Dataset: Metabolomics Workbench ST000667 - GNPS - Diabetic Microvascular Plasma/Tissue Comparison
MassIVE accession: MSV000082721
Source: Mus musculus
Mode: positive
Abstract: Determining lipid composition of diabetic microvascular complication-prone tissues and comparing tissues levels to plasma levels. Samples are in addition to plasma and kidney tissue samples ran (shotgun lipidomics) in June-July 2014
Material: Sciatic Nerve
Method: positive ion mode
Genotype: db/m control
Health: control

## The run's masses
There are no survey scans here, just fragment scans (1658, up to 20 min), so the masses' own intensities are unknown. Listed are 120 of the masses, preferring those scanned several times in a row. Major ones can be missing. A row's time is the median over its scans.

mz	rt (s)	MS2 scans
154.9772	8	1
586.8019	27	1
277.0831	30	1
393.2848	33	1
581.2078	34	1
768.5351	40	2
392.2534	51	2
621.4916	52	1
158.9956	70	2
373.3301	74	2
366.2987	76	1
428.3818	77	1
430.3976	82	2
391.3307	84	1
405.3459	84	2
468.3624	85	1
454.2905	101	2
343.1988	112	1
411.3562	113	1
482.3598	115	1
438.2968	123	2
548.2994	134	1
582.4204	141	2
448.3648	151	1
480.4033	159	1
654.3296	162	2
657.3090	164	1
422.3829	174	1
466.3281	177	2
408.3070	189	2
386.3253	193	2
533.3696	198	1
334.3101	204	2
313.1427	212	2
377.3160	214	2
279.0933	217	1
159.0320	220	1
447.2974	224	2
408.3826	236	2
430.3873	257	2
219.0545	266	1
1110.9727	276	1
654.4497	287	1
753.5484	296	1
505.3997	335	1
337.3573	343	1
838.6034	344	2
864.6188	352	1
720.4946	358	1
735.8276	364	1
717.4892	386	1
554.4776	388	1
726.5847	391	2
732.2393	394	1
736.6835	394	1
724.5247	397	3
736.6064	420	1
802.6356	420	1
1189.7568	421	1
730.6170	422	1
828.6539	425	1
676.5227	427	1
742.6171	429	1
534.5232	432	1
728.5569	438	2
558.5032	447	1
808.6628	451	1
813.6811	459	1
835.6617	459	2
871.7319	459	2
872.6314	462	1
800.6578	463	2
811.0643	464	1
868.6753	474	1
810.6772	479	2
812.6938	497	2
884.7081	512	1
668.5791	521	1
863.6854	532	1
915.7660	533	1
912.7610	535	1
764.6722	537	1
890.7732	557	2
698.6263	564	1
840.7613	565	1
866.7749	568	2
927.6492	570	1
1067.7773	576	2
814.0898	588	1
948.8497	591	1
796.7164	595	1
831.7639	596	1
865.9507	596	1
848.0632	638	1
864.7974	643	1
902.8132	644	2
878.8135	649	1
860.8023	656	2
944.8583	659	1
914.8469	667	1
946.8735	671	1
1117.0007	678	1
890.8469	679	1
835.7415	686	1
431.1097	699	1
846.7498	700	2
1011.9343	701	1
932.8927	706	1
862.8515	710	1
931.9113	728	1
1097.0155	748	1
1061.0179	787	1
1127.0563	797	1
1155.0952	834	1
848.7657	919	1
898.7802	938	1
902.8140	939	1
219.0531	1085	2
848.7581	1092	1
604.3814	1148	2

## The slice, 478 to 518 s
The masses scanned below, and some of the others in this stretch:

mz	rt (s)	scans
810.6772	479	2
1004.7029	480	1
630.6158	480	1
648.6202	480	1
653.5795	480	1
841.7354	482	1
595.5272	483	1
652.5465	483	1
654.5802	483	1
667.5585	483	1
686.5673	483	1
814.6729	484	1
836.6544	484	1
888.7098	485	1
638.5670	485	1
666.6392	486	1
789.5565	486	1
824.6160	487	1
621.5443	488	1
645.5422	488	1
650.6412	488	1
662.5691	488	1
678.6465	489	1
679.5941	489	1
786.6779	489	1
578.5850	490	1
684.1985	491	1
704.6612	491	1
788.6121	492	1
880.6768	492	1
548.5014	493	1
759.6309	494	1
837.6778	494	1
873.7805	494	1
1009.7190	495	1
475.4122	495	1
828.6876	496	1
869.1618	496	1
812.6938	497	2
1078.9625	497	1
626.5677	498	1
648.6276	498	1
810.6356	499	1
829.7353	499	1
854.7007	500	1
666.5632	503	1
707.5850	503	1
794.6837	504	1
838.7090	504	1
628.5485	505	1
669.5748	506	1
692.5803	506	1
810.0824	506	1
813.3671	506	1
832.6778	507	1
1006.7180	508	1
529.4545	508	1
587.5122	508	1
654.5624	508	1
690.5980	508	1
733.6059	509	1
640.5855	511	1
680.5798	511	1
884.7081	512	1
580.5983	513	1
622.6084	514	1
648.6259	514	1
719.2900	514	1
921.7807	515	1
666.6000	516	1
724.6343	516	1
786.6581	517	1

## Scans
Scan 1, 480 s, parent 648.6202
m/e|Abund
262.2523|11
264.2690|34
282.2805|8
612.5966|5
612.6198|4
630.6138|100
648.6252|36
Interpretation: The ion is C42H82NO3+.

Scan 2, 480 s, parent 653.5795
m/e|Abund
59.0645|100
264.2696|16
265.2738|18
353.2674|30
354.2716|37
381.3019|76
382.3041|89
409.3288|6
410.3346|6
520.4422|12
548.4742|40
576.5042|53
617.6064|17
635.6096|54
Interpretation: The ion is C42H78NaO3+. This ion alone may not settle the call.

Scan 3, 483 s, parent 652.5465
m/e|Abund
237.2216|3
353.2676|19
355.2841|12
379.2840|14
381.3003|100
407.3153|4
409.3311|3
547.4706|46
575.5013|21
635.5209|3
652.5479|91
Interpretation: Ion formula probably C39H74NO6+.
Annotated peaks:
- 652.5479 = C39H74NO6+ (precursor)
- 575.5013 = C37H67O4+
- 547.4706 = C35H63O4+
- 381.3003 = C23H41O4+
- 379.2840 = C23H39O4+
- 355.2841 = C21H39O4+
- 353.2676 = C21H37O4+

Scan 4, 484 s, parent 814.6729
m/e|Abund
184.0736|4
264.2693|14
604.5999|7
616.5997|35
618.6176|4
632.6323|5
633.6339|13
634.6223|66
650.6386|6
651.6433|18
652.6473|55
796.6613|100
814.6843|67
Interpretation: Probably HexCer 41:1;O3, C47H91NO9, as [M+H]+.
Annotated peaks:
- 814.6843 = C47H92NO9+ (precursor)
- 796.6613 = C47H90NO8+
- 651.6433 = C46H83O+
- 633.6339 = C46H81+
- 632.6323 = C42H82NO2+
- 616.5997 = C41H78NO2+
- 604.5999 = C40H78NO2+
- 264.2693 = C18H34N+

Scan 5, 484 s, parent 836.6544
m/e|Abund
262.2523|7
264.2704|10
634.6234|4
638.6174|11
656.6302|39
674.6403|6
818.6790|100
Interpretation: Comes out with scan 4, and together they fit one molecule, C47H91NO9, as [M+H]+ there and [M+Na]+ here. So this ion is probably C47H91NNaO9+.

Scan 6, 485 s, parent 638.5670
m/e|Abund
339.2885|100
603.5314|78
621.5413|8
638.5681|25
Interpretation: Fragments are those of a diacylglycerol. Mass fits DG 18:1_18:1, C39H72O5, as [M+NH4]+.
Annotated peaks:
- 638.5681 = C39H76NO5+ (precursor)
- 621.5413 = C39H73O5+
- 603.5314 = C39H71O4+
- 339.2885 = C21H39O3+

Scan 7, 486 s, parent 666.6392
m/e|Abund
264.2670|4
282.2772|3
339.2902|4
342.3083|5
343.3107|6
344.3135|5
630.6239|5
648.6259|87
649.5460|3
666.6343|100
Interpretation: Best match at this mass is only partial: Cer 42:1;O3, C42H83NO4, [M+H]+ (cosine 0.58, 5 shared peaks). Ranked ion formulas (unconfirmed): C42H84NO4+ 0.77. Top candidate: [M+H]+ of C42H83NO4. Under C42H84NO4+: assigned ions: 648.6259 C42H82NO3+, 339.2902 C21H39O3+, 264.2670 C18H34N+.

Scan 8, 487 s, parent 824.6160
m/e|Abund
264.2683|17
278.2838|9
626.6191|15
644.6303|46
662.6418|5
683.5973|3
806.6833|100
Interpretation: Ion formula probably C47H87NO8P+.

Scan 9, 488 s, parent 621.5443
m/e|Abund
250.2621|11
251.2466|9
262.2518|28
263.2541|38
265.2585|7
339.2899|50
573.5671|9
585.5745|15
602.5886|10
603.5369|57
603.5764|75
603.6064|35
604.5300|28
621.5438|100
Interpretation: Appears at about the same time as scan 6, and together they fit one molecule, C39H72O5, as [M+NH4]+ there and [M+H]+ here. The ion is then C39H73O5+.

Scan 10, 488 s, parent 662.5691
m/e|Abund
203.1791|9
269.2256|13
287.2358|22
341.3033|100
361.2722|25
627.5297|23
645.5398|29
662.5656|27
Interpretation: Level 3: DG 18:0_20:4 | C41H72O5 | [M+NH4]+.
Annotated peaks:
- 662.5656 = C41H76NO5+ (precursor)
- 361.2722 = C23H37O3+
- 341.3033 = C21H41O3+
- 287.2358 = C20H31O+
- 269.2256 = C20H29+
- 203.1791 = C15H23+

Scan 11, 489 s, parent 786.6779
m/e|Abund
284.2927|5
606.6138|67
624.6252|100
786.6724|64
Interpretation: C46H91NO8, [M+H]+: HexCer 40:0;O2 or an isomer (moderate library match). (hexosylceramide).
Annotated peaks:
- 624.6252 = C40H82NO3+
- 606.6138 = C44H78+•

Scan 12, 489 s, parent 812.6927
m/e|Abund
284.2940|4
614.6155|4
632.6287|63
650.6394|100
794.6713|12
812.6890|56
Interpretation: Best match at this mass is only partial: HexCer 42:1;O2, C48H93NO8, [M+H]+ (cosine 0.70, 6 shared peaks).

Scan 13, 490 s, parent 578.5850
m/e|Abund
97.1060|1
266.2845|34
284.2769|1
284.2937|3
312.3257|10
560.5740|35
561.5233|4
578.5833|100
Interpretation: The ion is C38H76NO2+.
Annotated peaks:
- 578.5833 = C38H76NO2+ (precursor)
- 560.5740 = C38H74NO+
- 312.3257 = C20H42NO+
- 284.2937 = C18H38NO+
- 266.2845 = C18H36N+

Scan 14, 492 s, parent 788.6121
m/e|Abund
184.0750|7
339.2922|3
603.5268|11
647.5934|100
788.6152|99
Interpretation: The ion is C44H87NO8P+. Likely class: Glycerophospholipids.
Annotated peaks:
- 788.6152 = C44H87NO8P+ (precursor)
- 647.5934 = C42H79O4+
- 184.0750 = C12H10NO+

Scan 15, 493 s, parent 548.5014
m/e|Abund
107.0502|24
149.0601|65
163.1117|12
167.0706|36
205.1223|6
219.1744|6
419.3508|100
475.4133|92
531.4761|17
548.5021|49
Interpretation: The ion is C35H66NO3+. Likely class: Fatty Acyls.
Annotated peaks:
- 548.5021 = C35H66NO3+ (precursor)
- 531.4761 = C35H63O3+
- 475.4133 = C31H55O3+
- 419.3508 = C27H47O3+
- 219.1744 = C15H23O+
- 205.1223 = C13H17O2+
- 167.0706 = C9H11O3+
- 163.1117 = C11H15O+
- 149.0601 = C9H9O2+
- 107.0502 = C7H7O+

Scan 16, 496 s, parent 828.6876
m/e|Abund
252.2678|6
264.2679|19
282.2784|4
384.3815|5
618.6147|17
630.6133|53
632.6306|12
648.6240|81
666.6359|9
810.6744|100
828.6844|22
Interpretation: The ion is C48H94NO9+.
Annotated peaks:
- 828.6844 = C48H94NO9+ (precursor)
- 666.6359 = C42H84NO4+
- 648.6240 = C46H80O+•
- 632.6306 = C42H82NO2+
- 630.6133 = C46H78+•
- 618.6147 = C41H80NO2+
- 384.3815 = C24H50NO2+
- 282.2784 = C18H36NO+
- 264.2679 = C18H34N+
- 252.2678 = C17H34N+

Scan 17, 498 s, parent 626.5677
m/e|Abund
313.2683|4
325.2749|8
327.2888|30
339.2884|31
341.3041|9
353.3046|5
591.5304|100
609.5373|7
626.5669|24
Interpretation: Level 3: DG 17:0_18:1 | C38H72O5 | [M+NH4]+. Chain lengths come from the fragments; sn-positions and double-bond positions are open.
Annotated peaks:
- 626.5669 = C38H76NO5+ (precursor)
- 353.3046 = C22H41O3+
- 341.3041 = C21H41O3+
- 339.2884 = C21H39O3+
- 327.2888 = C20H39O3+
- 325.2749 = C20H37O3+

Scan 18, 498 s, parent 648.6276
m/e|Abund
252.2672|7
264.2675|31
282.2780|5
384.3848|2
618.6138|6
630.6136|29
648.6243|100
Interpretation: Level 3: Cer 18:1;O2/24:1 | C42H81NO3 | [M+H]+.
Annotated peaks:
- 648.6243 = C42H82NO3+ (precursor)
- 384.3848 = C24H50NO2+
- 282.2780 = C18H36NO+
- 264.2675 = C18H34N+
- 252.2672 = C17H34N+

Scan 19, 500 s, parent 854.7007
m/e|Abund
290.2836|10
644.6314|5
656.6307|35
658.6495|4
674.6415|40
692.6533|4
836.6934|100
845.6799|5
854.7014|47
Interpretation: Tentatively the lipid HexCer 44:2;O3 (C50H95NO9, [M+H]+).
Annotated peaks:
- 854.7014 = C50H96NO9+ (precursor)
- 836.6934 = C50H94NO8+
- 692.6533 = C44H86NO4+
- 674.6415 = C44H84NO3+
- 644.6314 = C43H82NO2+
- 290.2836 = C20H36N+

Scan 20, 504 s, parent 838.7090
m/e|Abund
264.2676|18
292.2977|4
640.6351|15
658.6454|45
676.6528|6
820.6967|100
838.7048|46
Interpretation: The ion is C50H96NO8+.

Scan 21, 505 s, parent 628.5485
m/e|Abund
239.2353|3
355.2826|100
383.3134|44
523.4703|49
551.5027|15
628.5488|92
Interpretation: Ion C37H74NO6+, likely [M+NH4]+ of C37H70O6; structure open. Likely class: Glycerolipids.
Annotated peaks:
- 628.5488 = C37H74NO6+ (precursor)
- 551.5027 = C35H67O4+
- 523.4703 = C33H63O4+
- 383.3134 = C23H43O4+
- 355.2826 = C21H39O4+

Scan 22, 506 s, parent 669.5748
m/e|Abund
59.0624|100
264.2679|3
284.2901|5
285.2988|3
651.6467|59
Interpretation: The ion is C39H77N2O6+. This ion alone may not settle the call.

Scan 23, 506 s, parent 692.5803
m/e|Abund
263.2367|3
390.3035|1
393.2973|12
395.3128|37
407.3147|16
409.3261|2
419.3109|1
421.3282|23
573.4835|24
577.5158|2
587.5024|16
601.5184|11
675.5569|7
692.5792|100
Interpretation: Precursor loses NH3 to 675.5569, C3H9NO2 to 601.5184.

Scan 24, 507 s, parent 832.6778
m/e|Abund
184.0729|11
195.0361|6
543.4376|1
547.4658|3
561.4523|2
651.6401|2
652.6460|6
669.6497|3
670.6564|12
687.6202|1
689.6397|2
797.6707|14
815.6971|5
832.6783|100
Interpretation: phosphatidylcholine; PC 39:0; C47H94NO8P; [M+H]+.
Annotated peaks:
- 832.6783 = C47H95NO8P+ (precursor)
- 651.6401 = C46H83O+
- 184.0729 = C5H15NO4P+

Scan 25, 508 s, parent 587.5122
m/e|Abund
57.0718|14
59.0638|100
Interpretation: Ion formula probably C37H67N2O3+. This ion alone may not settle the call.

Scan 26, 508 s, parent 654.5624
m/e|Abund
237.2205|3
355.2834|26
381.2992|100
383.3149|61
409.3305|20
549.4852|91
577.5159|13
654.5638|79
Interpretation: Ion C39H76NO6+, likely [M+NH4]+ of C39H72O6; structure open. Likely class: Glycerolipids.
Annotated peaks:
- 654.5638 = C39H76NO6+ (precursor)
- 577.5159 = C37H69O4+
- 549.4852 = C35H65O4+
- 409.3305 = C25H45O4+
- 383.3149 = C23H43O4+
- 381.2992 = C23H41O4+
- 355.2834 = C21H39O4+

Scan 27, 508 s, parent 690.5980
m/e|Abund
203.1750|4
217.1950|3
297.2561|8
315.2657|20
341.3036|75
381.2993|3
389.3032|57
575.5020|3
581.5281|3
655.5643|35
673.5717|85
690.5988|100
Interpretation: Level 3: DG 18:0_22:4 | C43H76O5 | [M+NH4]+.
Annotated peaks:
- 690.5988 = C43H80NO5+ (precursor)
- 655.5643 = C43H75O4+
- 389.3032 = C25H41O3+
- 341.3036 = C21H41O3+
- 297.2561 = C22H33+

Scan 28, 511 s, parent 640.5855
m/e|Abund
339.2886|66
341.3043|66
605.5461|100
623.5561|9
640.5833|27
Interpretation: diacylglycerol; DG 18:0_18:1; C39H74O5; [M+NH4]+.
Annotated peaks:
- 640.5833 = C39H78NO5+ (precursor)
- 341.3043 = C21H41O3+
- 339.2886 = C21H39O3+

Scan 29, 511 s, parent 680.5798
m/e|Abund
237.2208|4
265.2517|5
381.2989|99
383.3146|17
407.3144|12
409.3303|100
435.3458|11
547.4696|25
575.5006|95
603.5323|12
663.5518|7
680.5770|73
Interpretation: Level 3: TG 38:2 | C41H74O6 | [M+NH4]+.
Annotated peaks:
- 680.5770 = C41H78NO6+ (precursor)
- 663.5518 = C41H75O6+
- 603.5323 = C39H71O4+
- 575.5006 = C37H67O4+
- 547.4696 = C35H63O4+
- 435.3458 = C27H47O4+
- 409.3303 = C25H45O4+
- 407.3144 = C25H43O4+
- 383.3146 = C23H43O4+
- 381.2989 = C23H41O4+
- 265.2517 = C18H33O+

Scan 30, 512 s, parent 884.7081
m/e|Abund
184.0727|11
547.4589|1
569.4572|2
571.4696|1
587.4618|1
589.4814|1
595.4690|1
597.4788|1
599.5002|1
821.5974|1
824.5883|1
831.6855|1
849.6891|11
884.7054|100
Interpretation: The ion is best explained as C51H99NO8P+.
Annotated peaks:
- 884.7054 = C51H99NO8P+ (precursor)
- 831.6855 = C48H96O8P+
- 595.4690 = C32H68O7P+
- 589.4814 = C37H65O5+
- 184.0727 = C5H15NO4P+

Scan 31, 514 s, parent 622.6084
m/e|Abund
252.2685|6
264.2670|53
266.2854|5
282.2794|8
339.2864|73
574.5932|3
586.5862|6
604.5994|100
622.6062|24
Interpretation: Fragments are those of a ceramide. Mass fits Cer 18:1;O2/22:0, C40H79NO3, as [M+H]+.
Annotated peaks:
- 622.6062 = C40H80NO3+ (precursor)
- 604.5994 = C40H78NO2+
- 282.2794 = C18H36NO+
- 266.2854 = C18H36N+
- 264.2670 = C18H34N+
- 252.2685 = C17H34N+

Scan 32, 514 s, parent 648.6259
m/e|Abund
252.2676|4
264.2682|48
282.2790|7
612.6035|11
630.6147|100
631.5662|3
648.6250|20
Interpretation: Fragments are those of a ceramide. Mass fits Cer 18:1;O2/24:1, C42H81NO3, as [M+H]+.
Annotated peaks:
- 648.6250 = C42H82NO3+ (precursor)
- 630.6147 = C42H80NO2+
- 282.2790 = C18H36NO+
- 264.2682 = C18H34N+
- 252.2676 = C17H34N+

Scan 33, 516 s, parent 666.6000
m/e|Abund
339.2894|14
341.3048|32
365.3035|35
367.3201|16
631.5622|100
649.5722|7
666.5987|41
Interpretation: DG 38:2, C41H76O5, [M+NH4]+; diacylglycerol by its class-specific fragments. Sum composition; the individual chains are not resolved.
Annotated peaks:
- 666.5987 = C41H80NO5+ (precursor)
- 649.5722 = C41H77O5+
- 631.5622 = C41H75O4+
- 367.3201 = C23H43O3+
- 365.3035 = C23H41O3+
- 341.3048 = C21H41O3+
- 339.2894 = C21H39O3+

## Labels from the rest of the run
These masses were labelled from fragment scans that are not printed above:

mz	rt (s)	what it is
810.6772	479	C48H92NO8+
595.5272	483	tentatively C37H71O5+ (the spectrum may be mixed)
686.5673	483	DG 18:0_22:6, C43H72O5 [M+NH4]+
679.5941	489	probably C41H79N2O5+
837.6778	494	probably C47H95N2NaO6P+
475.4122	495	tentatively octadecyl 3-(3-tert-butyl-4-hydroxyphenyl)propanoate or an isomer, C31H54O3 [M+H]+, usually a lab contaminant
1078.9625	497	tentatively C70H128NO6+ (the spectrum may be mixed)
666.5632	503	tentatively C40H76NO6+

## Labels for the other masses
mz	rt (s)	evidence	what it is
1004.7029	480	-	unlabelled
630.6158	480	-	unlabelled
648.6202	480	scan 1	probably C42H82NO3+
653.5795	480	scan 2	probably C42H78NaO3+
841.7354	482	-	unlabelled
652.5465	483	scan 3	tentatively C39H74NO6+
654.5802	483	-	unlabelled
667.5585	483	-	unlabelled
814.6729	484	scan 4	likely HexCer 41:1;O3, C47H91NO9 [M+H]+
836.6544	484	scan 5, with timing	probably [M+Na]+ of the molecule that gives 814.6729 (likely HexCer 41:1;O3)
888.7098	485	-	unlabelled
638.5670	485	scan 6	DG 18:1_18:1, C39H72O5 [M+NH4]+
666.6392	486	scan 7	unlabelled
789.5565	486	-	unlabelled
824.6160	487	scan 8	tentatively C47H87NO8P+
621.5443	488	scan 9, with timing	probably [M+H]+ of the molecule that gives 638.5670 (DG 18:1_18:1)
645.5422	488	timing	probably [M+H]+ of the molecule that gives 662.5691 (DG 18:0_20:4)
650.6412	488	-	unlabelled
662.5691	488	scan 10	DG 18:0_20:4, C41H72O5 [M+NH4]+
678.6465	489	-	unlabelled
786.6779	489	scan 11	tentatively HexCer 40:0;O2 or an isomer, C46H91NO8 [M+H]+
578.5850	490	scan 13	C38H76NO2+
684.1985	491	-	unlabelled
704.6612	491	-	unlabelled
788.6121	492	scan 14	C44H87NO8P+
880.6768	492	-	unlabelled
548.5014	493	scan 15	C35H66NO3+
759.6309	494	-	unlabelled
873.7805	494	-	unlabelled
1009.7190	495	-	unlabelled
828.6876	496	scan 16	C48H94NO9+
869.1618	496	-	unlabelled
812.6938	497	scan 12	unlabelled
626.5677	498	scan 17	DG 17:0_18:1, C38H72O5 [M+NH4]+
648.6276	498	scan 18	Cer 18:1;O2/24:1, C42H81NO3 [M+H]+
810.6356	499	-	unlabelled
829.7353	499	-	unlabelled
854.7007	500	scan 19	tentatively HexCer 44:2;O3, C50H95NO9 [M+H]+
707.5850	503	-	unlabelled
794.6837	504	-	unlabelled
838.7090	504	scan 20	probably C50H96NO8+
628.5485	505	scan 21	probably C37H70O6 [M+NH4]+
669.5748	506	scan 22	probably C39H77N2O6+
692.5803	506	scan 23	unlabelled
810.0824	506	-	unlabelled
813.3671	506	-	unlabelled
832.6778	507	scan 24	PC 39:0, C47H94NO8P [M+H]+
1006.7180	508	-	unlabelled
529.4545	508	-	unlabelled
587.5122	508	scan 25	tentatively C37H67N2O3+
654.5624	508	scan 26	probably C39H72O6 [M+NH4]+
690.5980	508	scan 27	DG 18:0_22:4, C43H76O5 [M+NH4]+
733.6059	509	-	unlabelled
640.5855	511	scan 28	DG 18:0_18:1, C39H74O5 [M+NH4]+
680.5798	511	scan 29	TG 38:2, C41H74O6 [M+NH4]+
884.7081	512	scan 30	C51H99NO8P+
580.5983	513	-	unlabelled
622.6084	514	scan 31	Cer 18:1;O2/22:0, C40H79NO3 [M+H]+
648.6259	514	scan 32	Cer 18:1;O2/24:1, C42H81NO3 [M+H]+
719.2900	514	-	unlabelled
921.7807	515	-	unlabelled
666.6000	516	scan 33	DG 38:2, C41H76O5 [M+NH4]+
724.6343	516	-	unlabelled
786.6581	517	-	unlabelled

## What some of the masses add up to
- At 484 s, 2 masses probably come from one molecule, likely HexCer 41:1;O3 (C47H91NO9): 814.6729 [M+H]+ and 836.6544 [M+Na]+.
- At 485 s, 2 masses probably come from one molecule, DG 18:1_18:1 (C39H72O5): 638.5670 [M+NH4]+ and 621.5443 [M+H]+.
- At 488 s, 2 masses probably come from one molecule, DG 18:0_20:4 (C41H72O5): 662.5691 [M+NH4]+ and 645.5422 [M+H]+.